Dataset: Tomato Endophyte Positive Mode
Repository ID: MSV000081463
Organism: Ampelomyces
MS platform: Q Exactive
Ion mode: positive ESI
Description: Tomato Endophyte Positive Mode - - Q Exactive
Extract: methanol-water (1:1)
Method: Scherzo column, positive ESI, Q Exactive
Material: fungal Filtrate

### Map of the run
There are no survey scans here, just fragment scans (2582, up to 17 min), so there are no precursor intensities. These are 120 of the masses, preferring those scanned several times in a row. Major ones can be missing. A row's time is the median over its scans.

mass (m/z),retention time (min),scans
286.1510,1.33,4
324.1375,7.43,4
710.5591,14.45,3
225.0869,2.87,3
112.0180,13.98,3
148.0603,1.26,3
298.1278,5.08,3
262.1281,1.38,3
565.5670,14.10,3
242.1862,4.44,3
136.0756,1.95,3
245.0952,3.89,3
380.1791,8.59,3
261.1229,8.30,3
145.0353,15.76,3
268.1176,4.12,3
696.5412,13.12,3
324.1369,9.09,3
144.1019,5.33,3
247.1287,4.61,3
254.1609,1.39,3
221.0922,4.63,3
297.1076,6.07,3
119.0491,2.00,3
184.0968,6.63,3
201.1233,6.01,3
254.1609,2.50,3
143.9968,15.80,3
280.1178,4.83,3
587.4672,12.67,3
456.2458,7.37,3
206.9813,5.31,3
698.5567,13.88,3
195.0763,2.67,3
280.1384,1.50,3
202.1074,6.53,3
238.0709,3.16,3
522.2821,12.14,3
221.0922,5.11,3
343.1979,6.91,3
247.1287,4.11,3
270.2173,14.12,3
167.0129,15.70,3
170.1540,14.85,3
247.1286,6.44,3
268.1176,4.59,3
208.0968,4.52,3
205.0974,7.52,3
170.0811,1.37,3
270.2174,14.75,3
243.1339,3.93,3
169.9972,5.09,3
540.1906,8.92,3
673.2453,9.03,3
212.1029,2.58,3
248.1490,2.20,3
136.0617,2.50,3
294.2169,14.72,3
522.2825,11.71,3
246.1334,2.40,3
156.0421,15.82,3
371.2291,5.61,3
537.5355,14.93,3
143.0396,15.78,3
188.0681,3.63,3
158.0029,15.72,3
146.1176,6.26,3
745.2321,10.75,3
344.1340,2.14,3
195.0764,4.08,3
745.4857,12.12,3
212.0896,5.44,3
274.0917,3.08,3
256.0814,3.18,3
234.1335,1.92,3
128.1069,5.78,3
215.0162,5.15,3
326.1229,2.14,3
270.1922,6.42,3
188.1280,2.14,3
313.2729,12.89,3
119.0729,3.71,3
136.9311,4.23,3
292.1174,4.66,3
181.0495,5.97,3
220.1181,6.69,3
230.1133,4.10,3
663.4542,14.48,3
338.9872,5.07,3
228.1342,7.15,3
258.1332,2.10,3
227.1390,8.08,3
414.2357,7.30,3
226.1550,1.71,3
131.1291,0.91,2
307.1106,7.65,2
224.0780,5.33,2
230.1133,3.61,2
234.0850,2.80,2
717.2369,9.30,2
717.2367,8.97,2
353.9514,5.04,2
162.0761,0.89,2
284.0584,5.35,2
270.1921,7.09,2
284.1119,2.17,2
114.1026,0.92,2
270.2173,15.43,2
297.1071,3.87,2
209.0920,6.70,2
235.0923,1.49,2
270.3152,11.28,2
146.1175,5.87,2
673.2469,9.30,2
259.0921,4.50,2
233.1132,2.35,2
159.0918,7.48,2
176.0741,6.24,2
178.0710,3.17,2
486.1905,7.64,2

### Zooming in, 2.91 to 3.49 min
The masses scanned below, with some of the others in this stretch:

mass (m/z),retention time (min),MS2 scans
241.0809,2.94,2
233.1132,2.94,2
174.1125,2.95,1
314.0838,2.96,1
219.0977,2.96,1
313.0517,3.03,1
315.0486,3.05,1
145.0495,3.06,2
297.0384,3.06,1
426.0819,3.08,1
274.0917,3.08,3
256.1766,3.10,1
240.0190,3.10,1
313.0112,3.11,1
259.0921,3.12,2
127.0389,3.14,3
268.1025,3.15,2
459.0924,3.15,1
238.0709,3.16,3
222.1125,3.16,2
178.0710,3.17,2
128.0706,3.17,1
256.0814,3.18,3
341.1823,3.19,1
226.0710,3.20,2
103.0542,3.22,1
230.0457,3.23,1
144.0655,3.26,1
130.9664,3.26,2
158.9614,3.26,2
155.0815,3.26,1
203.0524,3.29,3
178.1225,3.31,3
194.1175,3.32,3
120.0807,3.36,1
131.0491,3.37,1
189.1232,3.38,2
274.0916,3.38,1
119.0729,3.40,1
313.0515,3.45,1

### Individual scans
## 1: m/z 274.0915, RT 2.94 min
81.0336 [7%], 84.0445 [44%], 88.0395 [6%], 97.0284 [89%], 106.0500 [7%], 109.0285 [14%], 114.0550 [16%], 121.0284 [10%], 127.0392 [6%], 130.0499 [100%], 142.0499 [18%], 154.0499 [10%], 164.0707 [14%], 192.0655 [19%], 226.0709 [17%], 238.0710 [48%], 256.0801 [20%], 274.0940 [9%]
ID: Composition C11H16NO7+; not identified further. Confidence 0.99. Class: Carboxylic acids and derivatives.
Assigned peaks:
- 81.0336 C5H5O+ loss of C6H11NO6
- 84.0445 C4H6NO+ loss of C7H10O6
- 88.0395 C3H6NO2+ loss of C8H10O5
- 97.0284 C5H5O2+ loss of C6H11NO5
- 106.0500 C3H8NO3+ loss of C8H8O4
- 109.0285 C6H5O2+ loss of C5H11NO5
- 114.0550 C5H8NO2+ loss of C6H8O5
- 121.0284 C7H5O2+ loss of C4H11NO5
- 127.0392 C6H7O3+ loss of C5H9NO4
- 130.0499 C5H8NO3+ loss of C6H8O4
- 142.0499 C6H8NO3+ loss of C5H8O4
- 154.0499 C7H8NO3+ loss of C4H8O4
- 164.0707 C9H10NO2+ loss of C2H6O5
- 192.0655 C10H10NO3+
- 226.0709 C10H12NO5+ loss of CH4O2
- 238.0710 C11H12NO5+ loss of 2 H2O
- 274.0940 C11H16NO7+ (precursor)
Ranked candidates for C11H17NO8 [M+H-H2O]+:
- N-Fructosyl pyroglutamate, O=C(O)C1CCC(=O)N1CC1(O)OC(CO)C(O)C1O (0.12)
- O=C(O)C1CCC(=O)N1CC1(O)OCC(O)C(O)C1O (0.07)
- O=C(CN1C(=O)CCC1C(=O)O)C(O)C(O)C(O)CO (0.04)
- something else (0.77)

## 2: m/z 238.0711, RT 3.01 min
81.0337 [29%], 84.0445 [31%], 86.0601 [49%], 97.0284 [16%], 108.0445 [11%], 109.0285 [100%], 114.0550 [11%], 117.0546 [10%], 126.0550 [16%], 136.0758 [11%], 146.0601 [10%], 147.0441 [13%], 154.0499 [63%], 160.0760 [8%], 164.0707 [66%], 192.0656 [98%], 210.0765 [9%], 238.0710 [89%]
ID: C11H12NO5+; most likely C11H11NO5 as [M+H]+. No structure assigned. Confidence 0.79. Class: Carboxylic acids and derivatives.
Assigned peaks:
- 81.0337 C5H5O+ loss of C6H7NO4
- 84.0445 C4H6NO+ loss of C7H6O4
- 86.0601 C4H8NO+ loss of C7H4O4
- 97.0284 C5H5O2+ loss of C6H7NO3
- 108.0445 C6H6NO+ loss of C5H6O4
- 109.0285 C6H5O2+ loss of C5H7NO3
- 114.0550 C5H8NO2+ loss of C6H4O3
- 117.0546 C5H9O3+ loss of C6H3NO2
- 126.0550 C6H8NO2+ loss of C5H4O3
- 136.0758 C8H10NO+ loss of C3H2O4
- 146.0601 C9H8NO+ loss of C2H4O4
- 147.0441 C9H7O2+ loss of C2H5NO3
- 154.0499 C7H8NO3+ loss of C4H4O2
- 160.0760 C10H10NO+ loss of CH2O4
- 164.0707 C9H10NO2+ loss of C2H2O3
- 192.0656 C10H10NO3+ loss of CH2O2
- 210.0765 C10H12NO4+ loss of CO
- 238.0710 C11H12NO5+ (precursor)
Ranked candidates for C11H11NO5 [M+H]+:
- O=C(CN1C(=O)CCC1C(=O)O)c1ccco1 (0.38)
- something else (0.62)

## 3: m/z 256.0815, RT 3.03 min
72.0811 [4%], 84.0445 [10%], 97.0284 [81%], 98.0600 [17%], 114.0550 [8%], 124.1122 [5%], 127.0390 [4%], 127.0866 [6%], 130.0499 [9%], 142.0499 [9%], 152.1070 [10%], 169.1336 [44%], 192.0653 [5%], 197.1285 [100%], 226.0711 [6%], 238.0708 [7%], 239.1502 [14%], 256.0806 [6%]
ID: Tentative composition C11H14NO6+.

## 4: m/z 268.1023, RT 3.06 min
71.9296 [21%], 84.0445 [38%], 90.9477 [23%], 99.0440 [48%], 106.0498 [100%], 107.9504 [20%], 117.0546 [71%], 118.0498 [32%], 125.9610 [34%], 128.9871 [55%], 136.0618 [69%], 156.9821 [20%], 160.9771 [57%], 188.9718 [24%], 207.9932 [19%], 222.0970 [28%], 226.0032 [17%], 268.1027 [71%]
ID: Tentative composition C9H18NO8+. Some main peaks are unassigned, so the spectrum may be mixed.

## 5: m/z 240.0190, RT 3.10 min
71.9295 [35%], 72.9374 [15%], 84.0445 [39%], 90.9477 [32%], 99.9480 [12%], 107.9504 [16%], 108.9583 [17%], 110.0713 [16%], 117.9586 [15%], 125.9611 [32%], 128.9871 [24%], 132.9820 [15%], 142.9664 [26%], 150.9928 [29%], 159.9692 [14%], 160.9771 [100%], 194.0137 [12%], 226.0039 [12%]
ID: Neutral losses: CH2O2 to 194.0137. Small ions: 84.0445 C4H6NO+. Formula: undetermined. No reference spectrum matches.

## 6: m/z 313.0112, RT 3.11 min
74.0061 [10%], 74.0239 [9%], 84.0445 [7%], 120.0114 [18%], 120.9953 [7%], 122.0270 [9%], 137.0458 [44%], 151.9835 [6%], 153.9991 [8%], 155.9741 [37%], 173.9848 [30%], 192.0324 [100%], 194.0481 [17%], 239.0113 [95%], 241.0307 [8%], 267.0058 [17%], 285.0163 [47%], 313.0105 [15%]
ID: Neutral losses: CO to 285.0163, CH2O2 to 267.0058, C2H2O3 to 239.0113. Small ions: 84.0445 C4H6NO+, 74.0239 C2H4NO2+. Formula: undetermined. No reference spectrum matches.

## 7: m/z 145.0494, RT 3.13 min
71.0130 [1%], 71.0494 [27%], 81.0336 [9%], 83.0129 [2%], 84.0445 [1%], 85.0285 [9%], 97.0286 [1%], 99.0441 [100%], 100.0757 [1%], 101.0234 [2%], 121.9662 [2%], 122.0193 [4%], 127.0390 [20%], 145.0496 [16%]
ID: Composition C6H9O4+; not identified further. Confidence 1.00.
Assigned peaks:
- 71.0494 C4H7O+ loss of C2H2O3
- 81.0336 C5H5O+ loss of CH2O2 + H2O
- 85.0285 C4H5O2+ loss of C2H4O2
- 99.0441 C5H7O2+ loss of CH2O2
- 127.0390 C6H7O3+ loss of H2O
- 145.0496 C6H9O4+ (precursor)

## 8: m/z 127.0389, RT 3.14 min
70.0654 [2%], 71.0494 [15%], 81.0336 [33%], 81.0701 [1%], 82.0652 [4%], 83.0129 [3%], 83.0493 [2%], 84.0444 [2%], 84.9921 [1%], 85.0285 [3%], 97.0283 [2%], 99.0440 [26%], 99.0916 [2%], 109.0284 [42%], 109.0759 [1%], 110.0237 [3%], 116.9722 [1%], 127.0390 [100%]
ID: Composition C6H7O3+; not identified further. Confidence 1.00.
Assigned peaks:
- 71.0494 C4H7O+ loss of C2O2
- 81.0336 C5H5O+ loss of CH2O2
- 83.0129 C4H3O2+ loss of C2H4O
- 83.0493 C5H7O+ loss of CO2
- 85.0285 C4H5O2+ loss of C2H2O
- 97.0283 C5H5O2+ loss of CH2O
- 99.0440 C5H7O2+ loss of CO
- 109.0284 C6H5O2+ loss of H2O
- 127.0390 C6H7O3+ (precursor)

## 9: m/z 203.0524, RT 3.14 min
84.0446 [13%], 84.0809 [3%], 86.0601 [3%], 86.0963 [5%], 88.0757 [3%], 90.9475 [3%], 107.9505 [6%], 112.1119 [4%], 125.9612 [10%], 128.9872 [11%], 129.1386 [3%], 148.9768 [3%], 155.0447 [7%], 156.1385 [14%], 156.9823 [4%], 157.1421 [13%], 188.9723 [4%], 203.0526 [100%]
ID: Small ions: 155.0447 C6H7N2O3+, 84.0446 C4H6NO+. Formula: undetermined. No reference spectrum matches.

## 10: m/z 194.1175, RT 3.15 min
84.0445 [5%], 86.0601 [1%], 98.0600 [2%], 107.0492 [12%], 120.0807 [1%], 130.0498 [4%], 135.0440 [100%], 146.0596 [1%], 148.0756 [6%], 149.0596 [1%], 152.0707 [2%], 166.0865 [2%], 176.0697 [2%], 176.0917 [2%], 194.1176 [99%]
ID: Composition C11H16NO2+; not identified further. Confidence 0.99.
Assigned peaks:
- 84.0445 C4H6NO+ loss of C7H10O
- 107.0492 C7H7O+ loss of C4H9NO
- 135.0440 C8H7O2+ loss of C3H9N
- 148.0756 C9H10NO+ loss of C2H6O
- 194.1176 C11H16NO2+ (precursor)

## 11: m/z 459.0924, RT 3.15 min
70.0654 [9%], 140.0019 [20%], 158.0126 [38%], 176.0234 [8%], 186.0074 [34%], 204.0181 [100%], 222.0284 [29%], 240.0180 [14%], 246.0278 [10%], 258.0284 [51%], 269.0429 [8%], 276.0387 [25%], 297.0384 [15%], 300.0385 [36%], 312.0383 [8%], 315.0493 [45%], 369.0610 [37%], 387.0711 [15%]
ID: Small ions: 70.0654 C4H8N+. Formula: undetermined. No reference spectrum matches.

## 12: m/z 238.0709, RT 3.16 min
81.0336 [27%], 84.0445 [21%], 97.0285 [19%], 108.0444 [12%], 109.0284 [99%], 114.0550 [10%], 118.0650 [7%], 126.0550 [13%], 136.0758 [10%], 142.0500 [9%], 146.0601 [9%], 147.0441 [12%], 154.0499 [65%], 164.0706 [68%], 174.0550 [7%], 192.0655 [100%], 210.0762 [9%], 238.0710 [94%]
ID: C11H12NO5+; most likely C11H11NO5 as [M+H]+. No structure assigned. Confidence 0.80. Class: Carboxylic acids and derivatives.
Assigned peaks:
- 81.0336 C5H5O+ loss of C6H7NO4
- 84.0445 C4H6NO+ loss of C7H6O4
- 97.0285 C5H5O2+ loss of C6H7NO3
- 108.0444 C6H6NO+ loss of C5H6O4
- 109.0284 C6H5O2+ loss of C5H7NO3
- 114.0550 C5H8NO2+ loss of C6H4O3
- 118.0650 C8H8N+ loss of C3H4O5
- 126.0550 C6H8NO2+ loss of C5H4O3
- 136.0758 C8H10NO+ loss of C3H2O4
- 142.0500 C6H8NO3+ loss of C5H4O2
- 146.0601 C9H8NO+ loss of C2H4O4
- 147.0441 C9H7O2+ loss of C2H5NO3
- 154.0499 C7H8NO3+ loss of C4H4O2
- 164.0706 C9H10NO2+ loss of C2H2O3
- 174.0550 C10H8NO2+ loss of CH2O2 + H2O
- 192.0655 C10H10NO3+ loss of CH2O2
- 210.0762 C10H12NO4+ loss of CO
- 238.0710 C11H12NO5+ (precursor)
Ranked candidates for C11H11NO5 [M+H]+:
- O=C(CN1C(=O)CCC1C(=O)O)c1ccco1 (0.38)
- something else (0.62)

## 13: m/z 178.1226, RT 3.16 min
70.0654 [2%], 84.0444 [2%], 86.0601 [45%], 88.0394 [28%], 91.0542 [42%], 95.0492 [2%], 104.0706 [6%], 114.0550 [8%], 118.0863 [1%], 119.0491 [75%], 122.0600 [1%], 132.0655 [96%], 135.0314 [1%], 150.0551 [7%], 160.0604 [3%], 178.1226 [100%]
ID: Tentative composition C11H16NO+. Confidence 0.78.
Assigned peaks:
- 86.0601 C4H8NO+ loss of C7H8
- 91.0542 C7H7+ loss of C4H9NO
- 119.0491 C8H7O+ loss of C3H9N
- 178.1226 C11H16NO+ (precursor)

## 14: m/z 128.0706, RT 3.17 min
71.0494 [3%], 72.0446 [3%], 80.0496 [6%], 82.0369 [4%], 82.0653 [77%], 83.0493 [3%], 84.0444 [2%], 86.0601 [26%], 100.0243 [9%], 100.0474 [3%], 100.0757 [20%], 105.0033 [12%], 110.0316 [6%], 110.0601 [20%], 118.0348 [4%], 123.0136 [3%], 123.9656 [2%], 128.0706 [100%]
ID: Composition C6H10NO2+; not identified further. Confidence 1.00.
Assigned peaks:
- 72.0446 C3H6NO+ loss of C3H4O
- 80.0496 C5H6N+ loss of CH4O2
- 82.0653 C5H8N+ loss of CH2O2
- 83.0493 C5H7O+ loss of CH3NO
- 86.0601 C4H8NO+ loss of C2H2O
- 100.0757 C5H10NO+ loss of CO
- 110.0601 C6H8NO+ loss of H2O
- 128.0706 C6H10NO2+ (precursor)

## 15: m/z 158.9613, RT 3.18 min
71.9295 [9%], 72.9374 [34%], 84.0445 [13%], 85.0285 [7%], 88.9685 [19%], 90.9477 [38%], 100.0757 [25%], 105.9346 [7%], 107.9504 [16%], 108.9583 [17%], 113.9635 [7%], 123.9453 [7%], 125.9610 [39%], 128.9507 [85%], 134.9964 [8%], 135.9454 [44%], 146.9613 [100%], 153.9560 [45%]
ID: Reads as salt cluster ion. Confidence 0.80.

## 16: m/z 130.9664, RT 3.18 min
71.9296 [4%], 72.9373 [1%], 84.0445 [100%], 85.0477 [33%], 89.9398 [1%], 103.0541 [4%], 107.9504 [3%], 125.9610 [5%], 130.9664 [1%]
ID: Likely iron adduct ion: FeC2H5NO2+. Confidence 0.97.

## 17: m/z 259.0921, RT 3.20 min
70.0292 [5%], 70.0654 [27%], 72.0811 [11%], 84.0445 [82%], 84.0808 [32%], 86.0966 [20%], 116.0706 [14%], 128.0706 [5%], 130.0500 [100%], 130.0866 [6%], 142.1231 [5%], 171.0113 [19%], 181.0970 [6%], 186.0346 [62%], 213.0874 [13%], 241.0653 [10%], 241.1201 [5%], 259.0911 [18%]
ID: Composition C10H15N2O6+; not identified further. Confidence 0.92. Class: Carboxylic acids and derivatives.
Assigned peaks:
- 70.0292 C3H4NO+ loss of C7H11NO5
- 70.0654 C4H8N+ loss of C6H7NO6
- 72.0811 C4H10N+ loss of C6H5NO6
- 84.0445 C4H6NO+ loss of C6H9NO5
- 84.0808 C5H10N+ loss of C5H5NO6
- 86.0966 C5H12N+ loss of C5H3NO6
- 116.0706 C5H10NO2+ loss of C5H5NO4
- 128.0706 C6H10NO2+ loss of C4H5NO4
- 130.0500 C5H8NO3+ loss of C5H7NO3
- 130.0866 C6H12NO2+ loss of C4H3NO4
- 181.0970 C9H13N2O2+ loss of CH2O4
- 213.0874 C9H13N2O4+ loss of CH2O2
- 259.0911 C10H15N2O6+ (precursor)

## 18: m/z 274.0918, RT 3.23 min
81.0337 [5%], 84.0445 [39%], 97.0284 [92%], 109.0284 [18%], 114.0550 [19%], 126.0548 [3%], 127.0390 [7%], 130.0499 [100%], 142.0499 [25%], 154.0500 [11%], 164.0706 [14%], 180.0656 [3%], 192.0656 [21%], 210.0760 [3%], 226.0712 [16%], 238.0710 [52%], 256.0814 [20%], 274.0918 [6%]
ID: Composition C11H16NO7+; not identified further. Confidence 0.99. Class: Carboxylic acids and derivatives.
Assigned peaks:
- 81.0337 C5H5O+ loss of C6H11NO6
- 84.0445 C4H6NO+ loss of C7H10O6
- 97.0284 C5H5O2+ loss of C6H11NO5
- 109.0284 C6H5O2+ loss of C5H11NO5
- 114.0550 C5H8NO2+ loss of C6H8O5
- 127.0390 C6H7O3+ loss of C5H9NO4
- 130.0499 C5H8NO3+ loss of C6H8O4
- 142.0499 C6H8NO3+ loss of C5H8O4
- 154.0500 C7H8NO3+ loss of C4H8O4
- 164.0706 C9H10NO2+ loss of C2H6O5
- 192.0656 C10H10NO3+
- 226.0712 C10H12NO5+ loss of CH4O2
- 238.0710 C11H12NO5+ loss of 2 H2O
- 256.0814 C11H14NO6+ loss of H2O
- 274.0918 C11H16NO7+ (precursor)
Ranked candidates for C11H17NO8 [M+H-H2O]+:
- N-Fructosyl pyroglutamate, O=C(O)C1CCC(=O)N1CC1(O)OC(CO)C(O)C1O (0.12)
- O=C(O)C1CCC(=O)N1CC1(O)OCC(O)C(O)C1O (0.07)
- O=C(CN1C(=O)CCC1C(=O)O)C(O)C(O)C(O)CO (0.04)
- something else (0.77)

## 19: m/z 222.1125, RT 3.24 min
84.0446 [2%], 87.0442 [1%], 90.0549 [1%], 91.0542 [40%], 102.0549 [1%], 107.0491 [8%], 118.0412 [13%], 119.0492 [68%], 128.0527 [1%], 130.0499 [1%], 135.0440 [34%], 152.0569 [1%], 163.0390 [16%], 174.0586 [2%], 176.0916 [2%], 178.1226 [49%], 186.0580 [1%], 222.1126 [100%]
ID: Composition C12H16NO3+; not identified further. Confidence 1.00.
Assigned peaks:
- 91.0542 C7H7+ loss of C5H9NO3
- 107.0491 C7H7O+ loss of C5H9NO2
- 118.0412 C8H6O+•
- 119.0492 C8H7O+ loss of C4H9NO2
- 135.0440 C8H7O2+ loss of C4H9NO
- 163.0390 C9H7O3+ loss of C3H9N
- 178.1226 C11H16NO+ loss of CO2
- 222.1126 C12H16NO3+ (precursor)

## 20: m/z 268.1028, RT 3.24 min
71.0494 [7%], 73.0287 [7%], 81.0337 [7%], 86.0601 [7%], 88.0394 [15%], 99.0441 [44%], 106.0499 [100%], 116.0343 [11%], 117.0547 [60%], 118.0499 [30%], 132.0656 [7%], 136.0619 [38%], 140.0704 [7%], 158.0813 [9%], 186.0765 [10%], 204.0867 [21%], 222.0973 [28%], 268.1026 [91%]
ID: Composition C9H18NO8+; not identified further. Confidence 1.00. Class: Carboxylic acids and derivatives.
Assigned peaks:
- 71.0494 C4H7O+ loss of C5H11NO7
- 73.0287 C3H5O2+ loss of C6H13NO6
- 81.0337 C5H5O+
- 86.0601 C4H8NO+ loss of C5H10O7
- 88.0394 C3H6NO2+ loss of C6H12O6
- 99.0441 C5H7O2+ loss of C4H11NO6
- 106.0499 C3H8NO3+ loss of C6H10O5
- 116.0343 C4H6NO3+ loss of C5H12O5
- 117.0547 C5H9O3+ loss of C4H9NO5
- 118.0499 C4H8NO3+ loss of C5H10O5
- 132.0656 C5H10NO3+ loss of C4H8O5
- 140.0704 C7H10NO2+
- 158.0813 C7H12NO3+ loss of C2H6O5
- 186.0765 C8H12NO4+
- 204.0867 C8H14NO5+ loss of CH2O2 + H2O
- 222.0973 C8H16NO6+ loss of CH2O2
- 268.1026 C9H18NO8+ (precursor)

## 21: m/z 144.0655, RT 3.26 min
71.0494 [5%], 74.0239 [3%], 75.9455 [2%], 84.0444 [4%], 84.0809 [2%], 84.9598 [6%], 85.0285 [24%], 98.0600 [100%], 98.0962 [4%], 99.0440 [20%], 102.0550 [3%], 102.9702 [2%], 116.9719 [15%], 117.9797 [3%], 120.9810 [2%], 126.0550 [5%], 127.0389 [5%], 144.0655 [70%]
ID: Composition C6H10NO3+; not identified further. Confidence 1.00.
Assigned peaks:
- 71.0494 C4H7O+ loss of C2H3NO2
- 84.0444 C4H6NO+ loss of C2H4O2
- 85.0285 C4H5O2+ loss of C2H5NO
- 98.0600 C5H8NO+ loss of CH2O2
- 99.0440 C5H7O2+ loss of CH3NO
- 126.0550 C6H8NO2+ loss of H2O
- 127.0389 C6H7O3+ loss of NH3
- 144.0655 C6H10NO3+ (precursor)

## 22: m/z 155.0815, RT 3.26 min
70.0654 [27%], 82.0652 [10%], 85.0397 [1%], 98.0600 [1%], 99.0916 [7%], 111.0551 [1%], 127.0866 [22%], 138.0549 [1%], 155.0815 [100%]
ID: [M+H]+ of C7H10N2O2: Cyclo-prolylglycine, O=C1NCC(=O)N2CCCC12, or an isomer much like it. Confidence 0.92. Class: Carboxylic acids and derivatives.
Assigned peaks:
- 70.0654 C4H8N+ loss of C3H3NO2
- 82.0652 C5H8N+ loss of C2H3NO2
- 85.0397 C3H5N2O+ loss of C4H6O
- 98.0600 C5H8NO+ loss of C2H3NO
- 99.0916 C5H11N2+ loss of C2O2
- 127.0866 C6H11N2O+ loss of CO
- 155.0815 C7H11N2O2+ (precursor)

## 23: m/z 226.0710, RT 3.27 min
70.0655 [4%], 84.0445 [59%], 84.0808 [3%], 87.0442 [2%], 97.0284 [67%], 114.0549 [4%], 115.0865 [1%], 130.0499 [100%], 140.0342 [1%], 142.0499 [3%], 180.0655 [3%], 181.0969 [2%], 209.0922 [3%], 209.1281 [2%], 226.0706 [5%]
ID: Composition C10H12NO5+; not identified further. Confidence 1.00. Class: Carboxylic acids and derivatives.
Assigned peaks:
- 84.0445 C4H6NO+ loss of C6H6O4
- 97.0284 C5H5O2+ loss of C5H7NO3
- 130.0499 C5H8NO3+ loss of C5H4O2
- 226.0706 C10H12NO5+ (precursor)

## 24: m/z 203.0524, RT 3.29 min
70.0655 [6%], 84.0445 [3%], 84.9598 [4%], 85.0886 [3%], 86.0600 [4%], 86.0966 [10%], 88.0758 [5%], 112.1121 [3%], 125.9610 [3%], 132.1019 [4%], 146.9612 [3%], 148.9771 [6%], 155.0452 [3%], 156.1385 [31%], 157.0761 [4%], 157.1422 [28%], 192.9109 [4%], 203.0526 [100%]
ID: Small ions: 157.0761 C10H9N2+, 155.0452 C6H7N2O3+, 84.0445 C4H6NO+. Formula: undetermined. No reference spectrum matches.

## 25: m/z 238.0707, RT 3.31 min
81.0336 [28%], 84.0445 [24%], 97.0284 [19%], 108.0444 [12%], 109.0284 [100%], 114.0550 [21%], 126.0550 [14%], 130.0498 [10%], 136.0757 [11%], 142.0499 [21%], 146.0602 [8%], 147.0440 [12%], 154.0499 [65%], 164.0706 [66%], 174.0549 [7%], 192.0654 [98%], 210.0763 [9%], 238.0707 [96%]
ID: C11H12NO5+; most likely C11H11NO5 as [M+H]+. No structure assigned. Confidence 0.80. Class: Carboxylic acids and derivatives.
Assigned peaks:
- 81.0336 C5H5O+ loss of C6H7NO4
- 84.0445 C4H6NO+ loss of C7H6O4
- 97.0284 C5H5O2+ loss of C6H7NO3
- 108.0444 C6H6NO+ loss of C5H6O4
- 109.0284 C6H5O2+ loss of C5H7NO3
- 114.0550 C5H8NO2+ loss of C6H4O3
- 126.0550 C6H8NO2+ loss of C5H4O3
- 130.0498 C5H8NO3+ loss of C6H4O2
- 136.0757 C8H10NO+ loss of C3H2O4
- 142.0499 C6H8NO3+ loss of C5H4O2
- 146.0602 C9H8NO+ loss of C2H4O4
- 147.0440 C9H7O2+ loss of C2H5NO3
- 154.0499 C7H8NO3+ loss of C4H4O2
- 164.0706 C9H10NO2+ loss of C2H2O3
- 174.0549 C10H8NO2+ loss of CH2O2 + H2O
- 192.0654 C10H10NO3+ loss of CH2O2
- 210.0763 C10H12NO4+ loss of CO
- 238.0707 C11H12NO5+ (precursor)
Ranked candidates for C11H11NO5 [M+H]+:
- O=C(CN1C(=O)CCC1C(=O)O)c1ccco1 (0.38)
- something else (0.62)

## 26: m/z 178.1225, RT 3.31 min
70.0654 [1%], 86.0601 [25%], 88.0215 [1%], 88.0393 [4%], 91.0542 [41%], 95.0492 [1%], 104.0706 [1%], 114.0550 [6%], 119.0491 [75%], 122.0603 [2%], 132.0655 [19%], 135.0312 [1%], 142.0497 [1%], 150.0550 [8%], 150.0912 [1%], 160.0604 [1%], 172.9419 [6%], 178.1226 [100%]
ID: Composition C11H16NO+; not identified further. Confidence 1.00.
Assigned peaks:
- 86.0601 C4H8NO+ loss of C7H8
- 91.0542 C7H7+ loss of C4H9NO
- 119.0491 C8H7O+ loss of C3H9N
- 178.1226 C11H16NO+ (precursor)

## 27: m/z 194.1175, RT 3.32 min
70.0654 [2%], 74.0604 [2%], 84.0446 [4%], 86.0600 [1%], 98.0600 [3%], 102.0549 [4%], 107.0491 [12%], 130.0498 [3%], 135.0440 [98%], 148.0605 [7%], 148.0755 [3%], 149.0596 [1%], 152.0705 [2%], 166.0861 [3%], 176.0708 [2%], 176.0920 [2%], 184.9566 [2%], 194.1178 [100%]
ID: Composition C11H16NO2+; not identified further. Confidence 1.00.
Assigned peaks:
- 107.0491 C7H7O+ loss of C4H9NO
- 135.0440 C8H7O2+ loss of C3H9N
- 194.1178 C11H16NO2+ (precursor)

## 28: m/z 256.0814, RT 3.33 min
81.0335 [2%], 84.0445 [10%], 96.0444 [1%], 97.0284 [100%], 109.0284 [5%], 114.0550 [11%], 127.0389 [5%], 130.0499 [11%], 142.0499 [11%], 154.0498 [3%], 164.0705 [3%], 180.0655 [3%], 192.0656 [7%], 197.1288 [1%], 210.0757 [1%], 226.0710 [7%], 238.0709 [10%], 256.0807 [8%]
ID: Composition C11H14NO6+; not identified further. Confidence 0.99. Class: Carboxylic acids and derivatives.
Assigned peaks:
- 84.0445 C4H6NO+ loss of C7H8O5
- 97.0284 C5H5O2+ loss of C6H9NO4
- 109.0284 C6H5O2+ loss of C5H9NO4
- 114.0550 C5H8NO2+ loss of C6H6O4
- 127.0389 C6H7O3+ loss of C5H7NO3
- 130.0499 C5H8NO3+ loss of C6H6O3
- 142.0499 C6H8NO3+ loss of C5H6O3
- 192.0656 C10H10NO3+ loss of CH2O2 + H2O
- 226.0710 C10H12NO5+ loss of CH2O
- 238.0709 C11H12NO5+ loss of H2O
- 256.0807 C11H14NO6+ (precursor)

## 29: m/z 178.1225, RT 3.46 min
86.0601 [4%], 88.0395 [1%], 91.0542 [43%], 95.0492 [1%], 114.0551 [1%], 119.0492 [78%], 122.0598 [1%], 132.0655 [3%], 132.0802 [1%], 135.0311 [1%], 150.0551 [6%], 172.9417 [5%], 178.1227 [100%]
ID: Composition C11H16NO+; not identified further. Confidence 1.00.
Assigned peaks:
- 86.0601 C4H8NO+ loss of C7H8
- 91.0542 C7H7+ loss of C4H9NO
- 119.0492 C8H7O+ loss of C3H9N
- 178.1227 C11H16NO+ (precursor)
Ranked candidates for C11H16NO [M]+:
- [(E)-2-(4-hydroxyphenyl)ethenyl]-trimethylazanium, C[N+](C)(C)C=Cc1ccc(O)cc1 (0.12)
- trimethyl(phenacyl)azanium, C[N+](C)(C)CC(=O)c1ccccc1 (0.10)
- trimethyl-(4-methylbenzoyl)azanium, Cc1ccc(C(=O)[N+](C)(C)C)cc1 (0.06)
- (2-formylphenyl)methyl-trimethylazanium, C[N+](C)(C)Cc1ccccc1C=O (0.05)
- something else (0.67)

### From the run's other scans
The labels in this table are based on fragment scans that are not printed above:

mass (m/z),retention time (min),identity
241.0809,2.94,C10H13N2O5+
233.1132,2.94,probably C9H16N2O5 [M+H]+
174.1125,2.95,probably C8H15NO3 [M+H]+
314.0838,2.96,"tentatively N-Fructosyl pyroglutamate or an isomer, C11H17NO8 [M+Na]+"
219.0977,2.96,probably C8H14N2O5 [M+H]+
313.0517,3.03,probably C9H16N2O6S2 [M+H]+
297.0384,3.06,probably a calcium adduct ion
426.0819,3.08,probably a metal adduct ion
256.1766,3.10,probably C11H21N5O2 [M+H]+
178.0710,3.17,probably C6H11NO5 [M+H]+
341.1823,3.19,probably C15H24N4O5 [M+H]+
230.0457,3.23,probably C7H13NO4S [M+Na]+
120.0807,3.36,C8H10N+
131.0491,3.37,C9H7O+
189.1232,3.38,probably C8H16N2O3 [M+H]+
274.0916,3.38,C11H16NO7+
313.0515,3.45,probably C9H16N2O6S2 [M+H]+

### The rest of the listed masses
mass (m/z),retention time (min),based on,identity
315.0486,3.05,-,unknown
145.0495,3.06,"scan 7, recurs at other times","C6H9O4+ (perhaps background, or a peak's tail)"
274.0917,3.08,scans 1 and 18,C11H16NO7+
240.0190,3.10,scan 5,unknown
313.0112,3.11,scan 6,unknown
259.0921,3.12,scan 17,C10H15N2O6+
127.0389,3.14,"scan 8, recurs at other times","C6H7O3+ (perhaps background, or a peak's tail)"
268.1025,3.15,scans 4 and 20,tentatively C9H18NO8+ (the spectrum may be mixed)
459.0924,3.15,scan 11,unknown
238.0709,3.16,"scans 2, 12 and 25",probably C11H11NO5 [M+H]+
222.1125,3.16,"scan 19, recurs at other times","C12H16NO3+ (perhaps background, or a peak's tail)"
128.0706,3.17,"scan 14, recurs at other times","C6H10NO2+ (perhaps background, or a peak's tail)"
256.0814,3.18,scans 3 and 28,tentatively C11H14NO6+
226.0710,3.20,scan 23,C10H12NO5+
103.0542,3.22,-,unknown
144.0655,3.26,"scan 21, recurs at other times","C6H10NO3+ (perhaps background, or a peak's tail)"
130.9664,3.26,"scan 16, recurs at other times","probably an iron adduct ion (perhaps background, or a peak's tail)"
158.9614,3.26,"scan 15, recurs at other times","probably a salt cluster ion (perhaps background, or a peak's tail)"
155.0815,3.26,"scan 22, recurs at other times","Cyclo-prolylglycine or an isomer, C7H10N2O2 [M+H]+ (perhaps background, or a peak's tail)"
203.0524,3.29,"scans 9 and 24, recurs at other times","unknown (perhaps background, or a peak's tail)"
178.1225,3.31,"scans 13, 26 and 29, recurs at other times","tentatively C11H16NO+ (perhaps background, or a peak's tail)"
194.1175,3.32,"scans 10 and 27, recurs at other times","C11H16NO2+ (perhaps background, or a peak's tail)"
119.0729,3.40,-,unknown